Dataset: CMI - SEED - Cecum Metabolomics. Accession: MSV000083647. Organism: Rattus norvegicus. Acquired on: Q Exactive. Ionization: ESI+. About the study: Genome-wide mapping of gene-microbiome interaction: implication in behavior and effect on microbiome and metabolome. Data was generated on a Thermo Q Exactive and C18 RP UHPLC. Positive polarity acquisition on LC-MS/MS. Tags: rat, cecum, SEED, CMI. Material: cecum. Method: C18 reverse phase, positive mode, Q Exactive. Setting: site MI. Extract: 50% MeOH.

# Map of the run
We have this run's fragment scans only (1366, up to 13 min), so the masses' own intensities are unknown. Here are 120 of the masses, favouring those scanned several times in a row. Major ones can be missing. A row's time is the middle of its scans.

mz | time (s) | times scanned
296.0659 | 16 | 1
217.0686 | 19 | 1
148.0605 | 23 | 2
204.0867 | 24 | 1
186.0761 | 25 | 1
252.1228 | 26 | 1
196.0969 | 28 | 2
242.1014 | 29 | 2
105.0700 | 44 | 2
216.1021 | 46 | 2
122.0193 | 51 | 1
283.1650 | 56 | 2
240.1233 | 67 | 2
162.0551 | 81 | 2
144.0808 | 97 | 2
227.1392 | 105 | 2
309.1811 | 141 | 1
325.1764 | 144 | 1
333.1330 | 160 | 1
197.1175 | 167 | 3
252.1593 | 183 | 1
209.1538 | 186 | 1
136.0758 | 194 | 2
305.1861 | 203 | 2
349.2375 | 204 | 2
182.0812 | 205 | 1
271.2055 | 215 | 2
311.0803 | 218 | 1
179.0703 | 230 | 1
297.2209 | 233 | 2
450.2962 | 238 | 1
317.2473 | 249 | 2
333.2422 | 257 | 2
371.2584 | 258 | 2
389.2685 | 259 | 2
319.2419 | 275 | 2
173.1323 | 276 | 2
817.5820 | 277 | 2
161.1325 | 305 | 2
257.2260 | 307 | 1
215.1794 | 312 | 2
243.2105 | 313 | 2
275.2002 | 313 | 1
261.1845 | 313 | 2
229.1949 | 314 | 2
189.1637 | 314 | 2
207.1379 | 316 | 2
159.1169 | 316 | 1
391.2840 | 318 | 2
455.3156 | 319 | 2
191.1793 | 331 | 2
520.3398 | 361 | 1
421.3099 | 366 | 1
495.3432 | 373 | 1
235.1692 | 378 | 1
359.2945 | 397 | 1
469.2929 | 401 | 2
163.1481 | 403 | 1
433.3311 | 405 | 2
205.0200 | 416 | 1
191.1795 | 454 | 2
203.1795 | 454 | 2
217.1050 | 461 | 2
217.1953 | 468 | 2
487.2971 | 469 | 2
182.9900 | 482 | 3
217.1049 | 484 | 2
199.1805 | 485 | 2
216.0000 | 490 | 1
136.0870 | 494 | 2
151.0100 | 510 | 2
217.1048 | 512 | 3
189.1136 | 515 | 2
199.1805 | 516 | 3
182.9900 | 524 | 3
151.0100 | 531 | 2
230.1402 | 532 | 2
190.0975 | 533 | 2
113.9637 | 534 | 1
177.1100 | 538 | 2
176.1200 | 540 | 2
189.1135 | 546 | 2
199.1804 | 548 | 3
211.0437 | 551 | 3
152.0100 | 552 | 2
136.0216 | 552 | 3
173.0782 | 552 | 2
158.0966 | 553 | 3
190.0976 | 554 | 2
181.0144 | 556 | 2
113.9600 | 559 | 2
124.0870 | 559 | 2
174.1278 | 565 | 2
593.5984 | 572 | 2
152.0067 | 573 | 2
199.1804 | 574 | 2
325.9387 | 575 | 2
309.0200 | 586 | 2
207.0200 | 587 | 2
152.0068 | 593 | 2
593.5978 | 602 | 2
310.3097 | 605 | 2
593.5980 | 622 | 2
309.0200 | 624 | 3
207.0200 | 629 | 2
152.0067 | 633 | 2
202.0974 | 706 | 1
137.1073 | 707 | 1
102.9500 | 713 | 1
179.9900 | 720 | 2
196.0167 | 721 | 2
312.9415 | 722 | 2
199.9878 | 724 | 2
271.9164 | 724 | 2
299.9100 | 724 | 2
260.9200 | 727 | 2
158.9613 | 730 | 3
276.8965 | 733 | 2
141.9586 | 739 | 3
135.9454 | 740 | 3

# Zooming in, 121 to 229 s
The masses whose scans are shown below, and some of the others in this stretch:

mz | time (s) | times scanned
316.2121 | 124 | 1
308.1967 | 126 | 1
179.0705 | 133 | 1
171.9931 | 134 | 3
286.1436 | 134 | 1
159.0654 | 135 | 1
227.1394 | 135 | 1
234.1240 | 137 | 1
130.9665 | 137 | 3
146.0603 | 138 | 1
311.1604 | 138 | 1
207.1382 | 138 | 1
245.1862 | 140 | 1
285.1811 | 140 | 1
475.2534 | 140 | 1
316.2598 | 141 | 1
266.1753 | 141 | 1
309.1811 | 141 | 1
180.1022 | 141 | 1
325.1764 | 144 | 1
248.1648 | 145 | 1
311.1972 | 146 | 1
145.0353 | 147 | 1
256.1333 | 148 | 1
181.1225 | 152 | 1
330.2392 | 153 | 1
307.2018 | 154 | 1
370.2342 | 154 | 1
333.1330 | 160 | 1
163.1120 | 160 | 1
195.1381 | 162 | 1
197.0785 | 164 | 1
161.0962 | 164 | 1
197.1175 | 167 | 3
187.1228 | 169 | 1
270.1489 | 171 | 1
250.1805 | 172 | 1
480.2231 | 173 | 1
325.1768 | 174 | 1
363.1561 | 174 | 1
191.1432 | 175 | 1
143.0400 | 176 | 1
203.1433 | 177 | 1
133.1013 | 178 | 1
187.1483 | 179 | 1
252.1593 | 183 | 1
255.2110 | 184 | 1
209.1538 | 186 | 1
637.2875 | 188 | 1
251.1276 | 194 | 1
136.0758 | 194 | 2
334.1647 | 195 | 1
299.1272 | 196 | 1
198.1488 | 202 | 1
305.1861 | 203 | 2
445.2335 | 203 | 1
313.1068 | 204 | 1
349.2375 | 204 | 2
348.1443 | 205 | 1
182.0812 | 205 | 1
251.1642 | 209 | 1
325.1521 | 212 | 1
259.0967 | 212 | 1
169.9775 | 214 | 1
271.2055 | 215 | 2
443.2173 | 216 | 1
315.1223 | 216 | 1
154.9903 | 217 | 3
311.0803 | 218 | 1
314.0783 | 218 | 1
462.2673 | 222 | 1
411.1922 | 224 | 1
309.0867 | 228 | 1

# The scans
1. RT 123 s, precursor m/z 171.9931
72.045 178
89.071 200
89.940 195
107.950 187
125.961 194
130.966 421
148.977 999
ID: Likely inorganic or metal-containing ion.

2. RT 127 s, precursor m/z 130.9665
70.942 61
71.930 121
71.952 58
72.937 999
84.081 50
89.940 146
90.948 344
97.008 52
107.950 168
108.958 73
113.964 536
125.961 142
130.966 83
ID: Likely inorganic or metal-containing ion.

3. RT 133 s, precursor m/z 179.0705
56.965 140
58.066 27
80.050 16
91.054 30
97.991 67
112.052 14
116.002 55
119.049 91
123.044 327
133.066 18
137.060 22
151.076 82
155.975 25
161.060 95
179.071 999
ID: Ion C10H11O3+, likely [M+H]+ of C10H10O3; structure open.
Assigned peaks:
179.071 C10H11O3+ precursor
161.060 C10H9O2+ (H2O lost)
151.076 C9H11O2+ (CO lost)
137.060 C8H9O2+ (C2H2O lost)
133.066 C9H9O+ (CH2O2 lost)
123.044 C7H7O2+ (C3H4O lost)
119.049 C8H7O+ (C2H4O2 lost)
91.054 C7H7+ (C3H4O3 lost)
Candidates for C10H10O3 [M+H]+, with the chance of each:
5,6-dihydroxy-2-methyl-2,3-dihydroinden-1-one, CC1Cc2cc(O)c(O)cc2C1=O 9%
Coniferyl aldehyde, COc1cc(C=CC=O)ccc1O 5%
none of these 86%

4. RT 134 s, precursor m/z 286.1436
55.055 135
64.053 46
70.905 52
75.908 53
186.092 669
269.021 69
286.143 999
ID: Ion C17H20NO3+, likely [M+H]+ of C17H19NO3; structure open.
Assigned peaks:
286.143 C17H20NO3+ precursor
186.092 C12H12NO+
55.055 C4H7+

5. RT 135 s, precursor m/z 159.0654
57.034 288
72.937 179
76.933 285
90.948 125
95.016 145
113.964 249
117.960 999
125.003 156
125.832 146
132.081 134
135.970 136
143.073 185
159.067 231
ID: Likely inorganic or metal-containing ion. A better scan would help confirm this.

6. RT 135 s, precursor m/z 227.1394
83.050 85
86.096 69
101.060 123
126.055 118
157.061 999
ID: Ion formula probably C11H19N2O3+.
Assigned peaks:
157.061 C6H9N2O3+ (C5H10 lost)
126.055 C6H8NO2+
101.060 C5H9O2+
86.096 C5H12N+
83.050 C5H7O+
Candidates for C11H18N2O3 [M+H]+, with the chance of each:
Amobarbital, CCC1(CCC(C)C)C(=O)N=C(O)NC1=O 26%
none of these 74%

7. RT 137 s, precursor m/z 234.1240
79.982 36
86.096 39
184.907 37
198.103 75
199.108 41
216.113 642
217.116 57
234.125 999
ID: Ion C12H16N3O2+, likely [M+H]+ of C12H15N3O2; structure open. A better scan would help confirm this.
Assigned peaks:
234.125 C12H16N3O2+ precursor
216.113 C12H14N3O+ (H2O lost)
198.103 C12H12N3+ (2 H2O lost)
86.096 C5H12N+

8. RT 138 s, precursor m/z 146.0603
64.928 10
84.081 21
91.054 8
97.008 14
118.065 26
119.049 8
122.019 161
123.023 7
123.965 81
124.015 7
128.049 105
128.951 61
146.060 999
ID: Composition C9H8NO+; not identified further.

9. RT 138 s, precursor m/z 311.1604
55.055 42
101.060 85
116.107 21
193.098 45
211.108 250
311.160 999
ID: Ion formula probably C15H23N2O5+. A better scan would help confirm this.
Assigned peaks:
311.160 C15H23N2O5+ precursor
211.108 C10H15N2O3+
193.098 C10H13N2O2+
116.107 C6H14NO+
101.060 C5H9O2+
55.055 C4H7+

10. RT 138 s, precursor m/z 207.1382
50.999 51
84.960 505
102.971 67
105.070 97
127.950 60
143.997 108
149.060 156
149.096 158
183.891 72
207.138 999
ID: Composition C13H19O2+; not identified further. A better scan would help confirm this.

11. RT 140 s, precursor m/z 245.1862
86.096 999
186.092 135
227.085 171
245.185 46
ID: Ion C12H25N2O3+, likely [M+H]+ of C12H24N2O3; structure open. Likely class: Carboxylic acids and derivatives.
Assigned peaks:
245.185 C12H25N2O3+ precursor
86.096 C5H12N+

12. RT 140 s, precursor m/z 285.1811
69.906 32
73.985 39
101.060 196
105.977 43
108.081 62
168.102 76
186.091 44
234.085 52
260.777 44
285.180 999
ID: Ion C14H25N2O4+, likely [M+H]+ of C14H24N2O4; structure open. A better scan would help confirm this.
Assigned peaks:
285.180 C14H25N2O4+ precursor
186.091 C12H12NO+
168.102 C9H14NO2+
108.081 C7H10N+
101.060 C5H9O2+

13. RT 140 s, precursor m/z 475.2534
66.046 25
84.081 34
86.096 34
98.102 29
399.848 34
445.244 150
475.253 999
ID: Ion formula probably C22H36N4NaO6+. Another ion of the same compound would help confirm this.

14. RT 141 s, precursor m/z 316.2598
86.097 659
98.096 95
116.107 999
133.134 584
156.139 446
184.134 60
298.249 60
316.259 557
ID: Best formula C16H33N3O3 as [M+H]+; not identified further.
Assigned peaks:
316.259 C16H34N3O3+ precursor
298.249 C16H32N3O2+ (H2O lost)
184.134 C10H18NO2+
156.139 C9H18NO+
133.134 C6H17N2O+
116.107 C6H14NO+
98.096 C6H12N+
86.097 C5H12N+

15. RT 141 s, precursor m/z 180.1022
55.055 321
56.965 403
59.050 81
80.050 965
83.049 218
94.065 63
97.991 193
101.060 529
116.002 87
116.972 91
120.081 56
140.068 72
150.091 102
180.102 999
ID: Composition C10H14NO2+; not identified further.
Assigned peaks:
180.102 C10H14NO2+ precursor
150.091 C9H12NO+ (CH2O lost)
120.081 C8H10N+ (C2H4O2 lost)
101.060 C5H9O2+ (C5H5N lost)
94.065 C6H8N+ (C4H6O2 lost)
83.049 C5H7O+ (C5H7NO lost)
80.050 C5H6N+
59.050 C3H7O+
55.055 C4H7+
Candidates for C10H14NO2 [M]+, with the chance of each:
carboxybutylpyridinium, O=C(O)CCCC[n+]1ccccc1 29%
none of these 71%

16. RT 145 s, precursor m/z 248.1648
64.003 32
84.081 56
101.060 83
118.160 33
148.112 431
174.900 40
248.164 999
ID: Composition C15H22NO2+; not identified further.
Assigned peaks:
248.164 C15H22NO2+ precursor
148.112 C10H14N+
101.060 C5H9O2+
84.081 C5H10N+

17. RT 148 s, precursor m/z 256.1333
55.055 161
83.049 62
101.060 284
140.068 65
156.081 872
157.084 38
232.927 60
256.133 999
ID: Ion C16H18NO2+, likely [M]+ of C16H18NO2; structure open. Likely class: Pyridines and derivatives.
Assigned peaks:
256.133 C16H18NO2+ precursor
156.081 C11H10N+
101.060 C5H9O2+
83.049 C5H7O+
55.055 C4H7+
Candidates for C16H18NO2 [M]+, with the chance of each:
O=C(O)CCCC[n+]1ccc(-c2ccccc2)cc1 (in silico) 18%
O=C(O)CCCC[n+]1cccc(-c2ccccc2)c1 (in silico) 3%
none of these 79%

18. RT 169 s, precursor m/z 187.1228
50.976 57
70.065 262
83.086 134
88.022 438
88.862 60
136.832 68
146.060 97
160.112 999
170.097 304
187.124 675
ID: Composition C12H15N2+; not identified further.
Assigned peaks:
187.124 C12H15N2+ precursor
170.097 C12H12N+ (NH3 lost)
160.112 C11H14N+ (HCN lost)
83.086 C6H11+
70.065 C4H8N+

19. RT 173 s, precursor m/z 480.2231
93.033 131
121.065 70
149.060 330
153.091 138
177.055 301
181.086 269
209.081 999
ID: Ion C24H34NO9+, likely [M+NH4]+ of C24H30O9; structure open.
Assigned peaks:
209.081 C11H13O4+
181.086 C10H13O3+
177.055 C10H9O3+
153.091 C9H13O2+
149.060 C9H9O2+
121.065 C8H9O+
93.033 C6H5O+

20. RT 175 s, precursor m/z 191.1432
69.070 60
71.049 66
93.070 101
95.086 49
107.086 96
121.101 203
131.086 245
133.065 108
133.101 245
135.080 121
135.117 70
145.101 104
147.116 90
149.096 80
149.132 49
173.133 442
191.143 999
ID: Composition C13H19O+; not identified further.
Assigned peaks:
191.143 C13H19O+ precursor
173.133 C13H17+ (H2O lost)
149.132 C11H17+ (C2H2O lost)
149.096 C10H13O+ (C3H6 lost)
147.116 C11H15+ (C2H4O lost)
145.101 C11H13+ (C2H6O lost)
135.117 C10H15+ (C3H4O lost)
135.080 C9H11O+ (C4H8 lost)
133.101 C10H13+ (C3H6O lost)
133.065 C9H9O+ (C4H10 lost)
131.086 C10H11+ (C3H8O lost)
121.101 C9H13+ (C4H6O lost)
107.086 C8H11+ (C5H8O lost)
95.086 C7H11+ (C6H8O lost)
93.070 C7H9+ (C6H10O lost)
71.049 C4H7O+
69.070 C5H9+

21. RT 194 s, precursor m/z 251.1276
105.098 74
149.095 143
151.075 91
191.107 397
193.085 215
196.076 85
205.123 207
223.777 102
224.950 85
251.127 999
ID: Ion C14H19O4+, likely [M+H]+ of C14H18O4; structure open.
Assigned peaks:
251.127 C14H19O4+ precursor
205.123 C13H17O2+ (CH2O2 lost)
193.085 C11H13O3+ (C3H6O lost)
191.107 C12H15O2+ (C2H4O2 lost)
151.075 C9H11O2+
149.095 C10H13O+

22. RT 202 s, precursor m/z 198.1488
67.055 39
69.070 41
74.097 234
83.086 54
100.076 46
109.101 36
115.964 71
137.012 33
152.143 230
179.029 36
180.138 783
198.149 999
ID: Composition C11H20NO2+; not identified further.
Assigned peaks:
198.149 C11H20NO2+ precursor
180.138 C11H18NO+ (H2O lost)
152.143 C10H18N+ (CH2O2 lost)
109.101 C8H13+ (C3H7NO2 lost)
100.076 C5H10NO+ (C6H10O lost)
83.086 C6H11+
74.097 C4H12N+
69.070 C5H9+
67.055 C5H7+

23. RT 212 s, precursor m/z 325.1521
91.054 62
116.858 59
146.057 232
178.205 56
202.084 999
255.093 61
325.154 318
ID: Composition C17H22N2NaO3+; not identified further. Another ion of the same compound would help confirm this.
Assigned peaks:
325.154 C17H22N2NaO3+ precursor
202.084 C10H13NNaO2+
146.057 C7H9NNaO+
91.054 C7H7+

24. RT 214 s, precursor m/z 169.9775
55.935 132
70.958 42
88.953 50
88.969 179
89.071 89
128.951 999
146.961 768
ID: Likely inorganic or metal-containing ion.

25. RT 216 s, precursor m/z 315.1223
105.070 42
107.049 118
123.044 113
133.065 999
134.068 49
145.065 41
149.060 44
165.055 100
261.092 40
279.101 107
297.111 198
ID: Ion C18H19O5+, likely [M+H]+ of C18H18O5; structure open. Likely class: Furanoid lignans.
Assigned peaks:
279.101 C18H15O3+ (2 H2O lost)
261.092 C18H13O2+ (3 H2O lost)
165.055 C9H9O3+
149.060 C9H9O2+
145.065 C10H9O+
133.065 C9H9O+
123.044 C7H7O2+
107.049 C7H7O+
105.070 C8H9+
Candidates for C18H18O5 [M+H]+, with the chance of each:
5-Hydroxyenterolactone, O=C1OCC(Cc2cccc(O)c2)C1Cc1cc(O)cc(O)c1 26%
4'-Hydroxyenterolactone, O=C1OCC(Cc2ccc(O)c(O)c2)C1Cc1cccc(O)c1 10%
4-Hydroxyenterolactone, O=C1OCC(Cc2cccc(O)c2)C1Cc1ccc(O)c(O)c1 8%
6'-Hydroxyenterolactone, O=C1OCC(Cc2cc(O)ccc2O)C1Cc1cccc(O)c1 4%
6-Hydroxyenterolactone, O=C1OCC(Cc2cccc(O)c2)C1Cc1cc(O)ccc1O 4%
none of these 48%

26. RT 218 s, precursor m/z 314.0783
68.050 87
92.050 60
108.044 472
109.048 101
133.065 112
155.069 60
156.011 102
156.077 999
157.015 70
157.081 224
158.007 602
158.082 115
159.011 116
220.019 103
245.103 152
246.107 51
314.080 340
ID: Fragments with one fitting formula: 156.077 C6H10N3O2+, 108.044 C6H6NO+, 92.050 C6H6N+, 68.050 C4H6N+.

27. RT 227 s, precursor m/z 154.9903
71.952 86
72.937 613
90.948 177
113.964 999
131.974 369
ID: Likely inorganic or metal-containing ion.

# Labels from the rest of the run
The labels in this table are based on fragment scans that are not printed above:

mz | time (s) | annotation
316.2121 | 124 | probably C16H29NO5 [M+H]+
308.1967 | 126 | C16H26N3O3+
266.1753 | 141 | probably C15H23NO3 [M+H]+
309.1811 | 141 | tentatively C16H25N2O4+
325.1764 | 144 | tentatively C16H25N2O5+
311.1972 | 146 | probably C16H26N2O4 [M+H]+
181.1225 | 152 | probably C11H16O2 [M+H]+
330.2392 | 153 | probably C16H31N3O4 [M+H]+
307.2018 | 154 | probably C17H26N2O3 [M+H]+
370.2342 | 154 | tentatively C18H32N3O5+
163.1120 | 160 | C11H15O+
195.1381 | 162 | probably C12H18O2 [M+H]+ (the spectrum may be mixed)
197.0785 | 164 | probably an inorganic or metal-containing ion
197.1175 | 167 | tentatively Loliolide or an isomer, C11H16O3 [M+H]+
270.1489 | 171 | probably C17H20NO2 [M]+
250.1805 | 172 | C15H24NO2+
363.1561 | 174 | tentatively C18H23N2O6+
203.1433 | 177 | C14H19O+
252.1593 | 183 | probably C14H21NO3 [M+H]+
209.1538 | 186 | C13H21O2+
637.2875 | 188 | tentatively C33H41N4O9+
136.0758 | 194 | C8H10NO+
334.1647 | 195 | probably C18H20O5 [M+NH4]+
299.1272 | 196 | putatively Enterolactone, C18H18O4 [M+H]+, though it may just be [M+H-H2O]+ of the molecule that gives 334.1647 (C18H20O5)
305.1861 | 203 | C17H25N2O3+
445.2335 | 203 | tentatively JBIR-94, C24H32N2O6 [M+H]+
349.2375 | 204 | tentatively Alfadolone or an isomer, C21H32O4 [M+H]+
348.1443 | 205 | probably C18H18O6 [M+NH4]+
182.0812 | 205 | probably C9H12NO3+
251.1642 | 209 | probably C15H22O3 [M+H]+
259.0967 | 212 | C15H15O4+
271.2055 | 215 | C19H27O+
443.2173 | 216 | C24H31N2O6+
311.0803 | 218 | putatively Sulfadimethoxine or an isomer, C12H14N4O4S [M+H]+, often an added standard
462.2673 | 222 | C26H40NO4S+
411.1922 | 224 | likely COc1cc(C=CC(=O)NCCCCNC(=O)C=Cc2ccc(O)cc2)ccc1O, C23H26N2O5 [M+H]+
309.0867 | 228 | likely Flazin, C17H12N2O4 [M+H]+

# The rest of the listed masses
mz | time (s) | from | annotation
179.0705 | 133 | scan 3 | probably C10H10O3 [M+H]+
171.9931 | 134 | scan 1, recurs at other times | probably an inorganic or metal-containing ion (perhaps background, or a peak's tail)
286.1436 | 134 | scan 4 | probably C17H19NO3 [M+H]+
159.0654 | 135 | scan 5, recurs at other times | probably an inorganic or metal-containing ion (perhaps background, or a peak's tail)
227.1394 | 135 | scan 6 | tentatively C11H19N2O3+
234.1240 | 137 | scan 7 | probably C12H15N3O2 [M+H]+
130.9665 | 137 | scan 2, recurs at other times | probably an inorganic or metal-containing ion (perhaps background, or a peak's tail)
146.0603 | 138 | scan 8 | probably C9H8NO+
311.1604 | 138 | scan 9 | tentatively C15H23N2O5+
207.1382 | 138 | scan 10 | probably C13H19O2+
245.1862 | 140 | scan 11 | probably C12H24N2O3 [M+H]+
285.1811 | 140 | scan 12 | probably C14H24N2O4 [M+H]+
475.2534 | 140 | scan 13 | tentatively C22H36N4NaO6+
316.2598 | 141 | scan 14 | probably C16H33N3O3 [M+H]+
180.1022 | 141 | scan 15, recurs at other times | C10H14NO2+ (perhaps background, or a peak's tail)
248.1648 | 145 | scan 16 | C15H22NO2+
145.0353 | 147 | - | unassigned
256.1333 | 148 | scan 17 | probably C16H18NO2 [M]+
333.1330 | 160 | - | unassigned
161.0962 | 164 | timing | probably [M+H-2H2O]+ of the molecule that gives 197.1175 (tentatively Loliolide or an isomer)
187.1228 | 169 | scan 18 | C12H15N2+
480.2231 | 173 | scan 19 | probably C24H30O9 [M+NH4]+
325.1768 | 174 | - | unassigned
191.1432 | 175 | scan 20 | C13H19O+
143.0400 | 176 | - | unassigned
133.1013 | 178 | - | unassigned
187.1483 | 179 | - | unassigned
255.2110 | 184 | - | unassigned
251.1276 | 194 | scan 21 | probably C14H18O4 [M+H]+
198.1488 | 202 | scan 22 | C11H20NO2+
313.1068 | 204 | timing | probably [M+H-H2O]+ of the molecule that gives 348.1443 (C18H18O6)
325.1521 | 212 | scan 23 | probably C17H22N2NaO3+
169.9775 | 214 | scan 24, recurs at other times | probably an inorganic or metal-containing ion (perhaps background, or a peak's tail)
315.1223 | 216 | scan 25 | probably C18H18O5 [M+H]+
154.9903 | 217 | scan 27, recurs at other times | probably an inorganic or metal-containing ion (perhaps background, or a peak's tail)
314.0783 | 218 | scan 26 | unassigned

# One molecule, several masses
- At 167 s, 2 masses probably come from one molecule, tentatively Loliolide or an isomer (C11H16O3): 197.1175 [M+H]+ and 161.0962 [M+H-2H2O]+.
- At 205 s, 2 masses probably come from one molecule, C18H18O6: 348.1443 [M+NH4]+ and 313.1068 [M+H-H2O]+.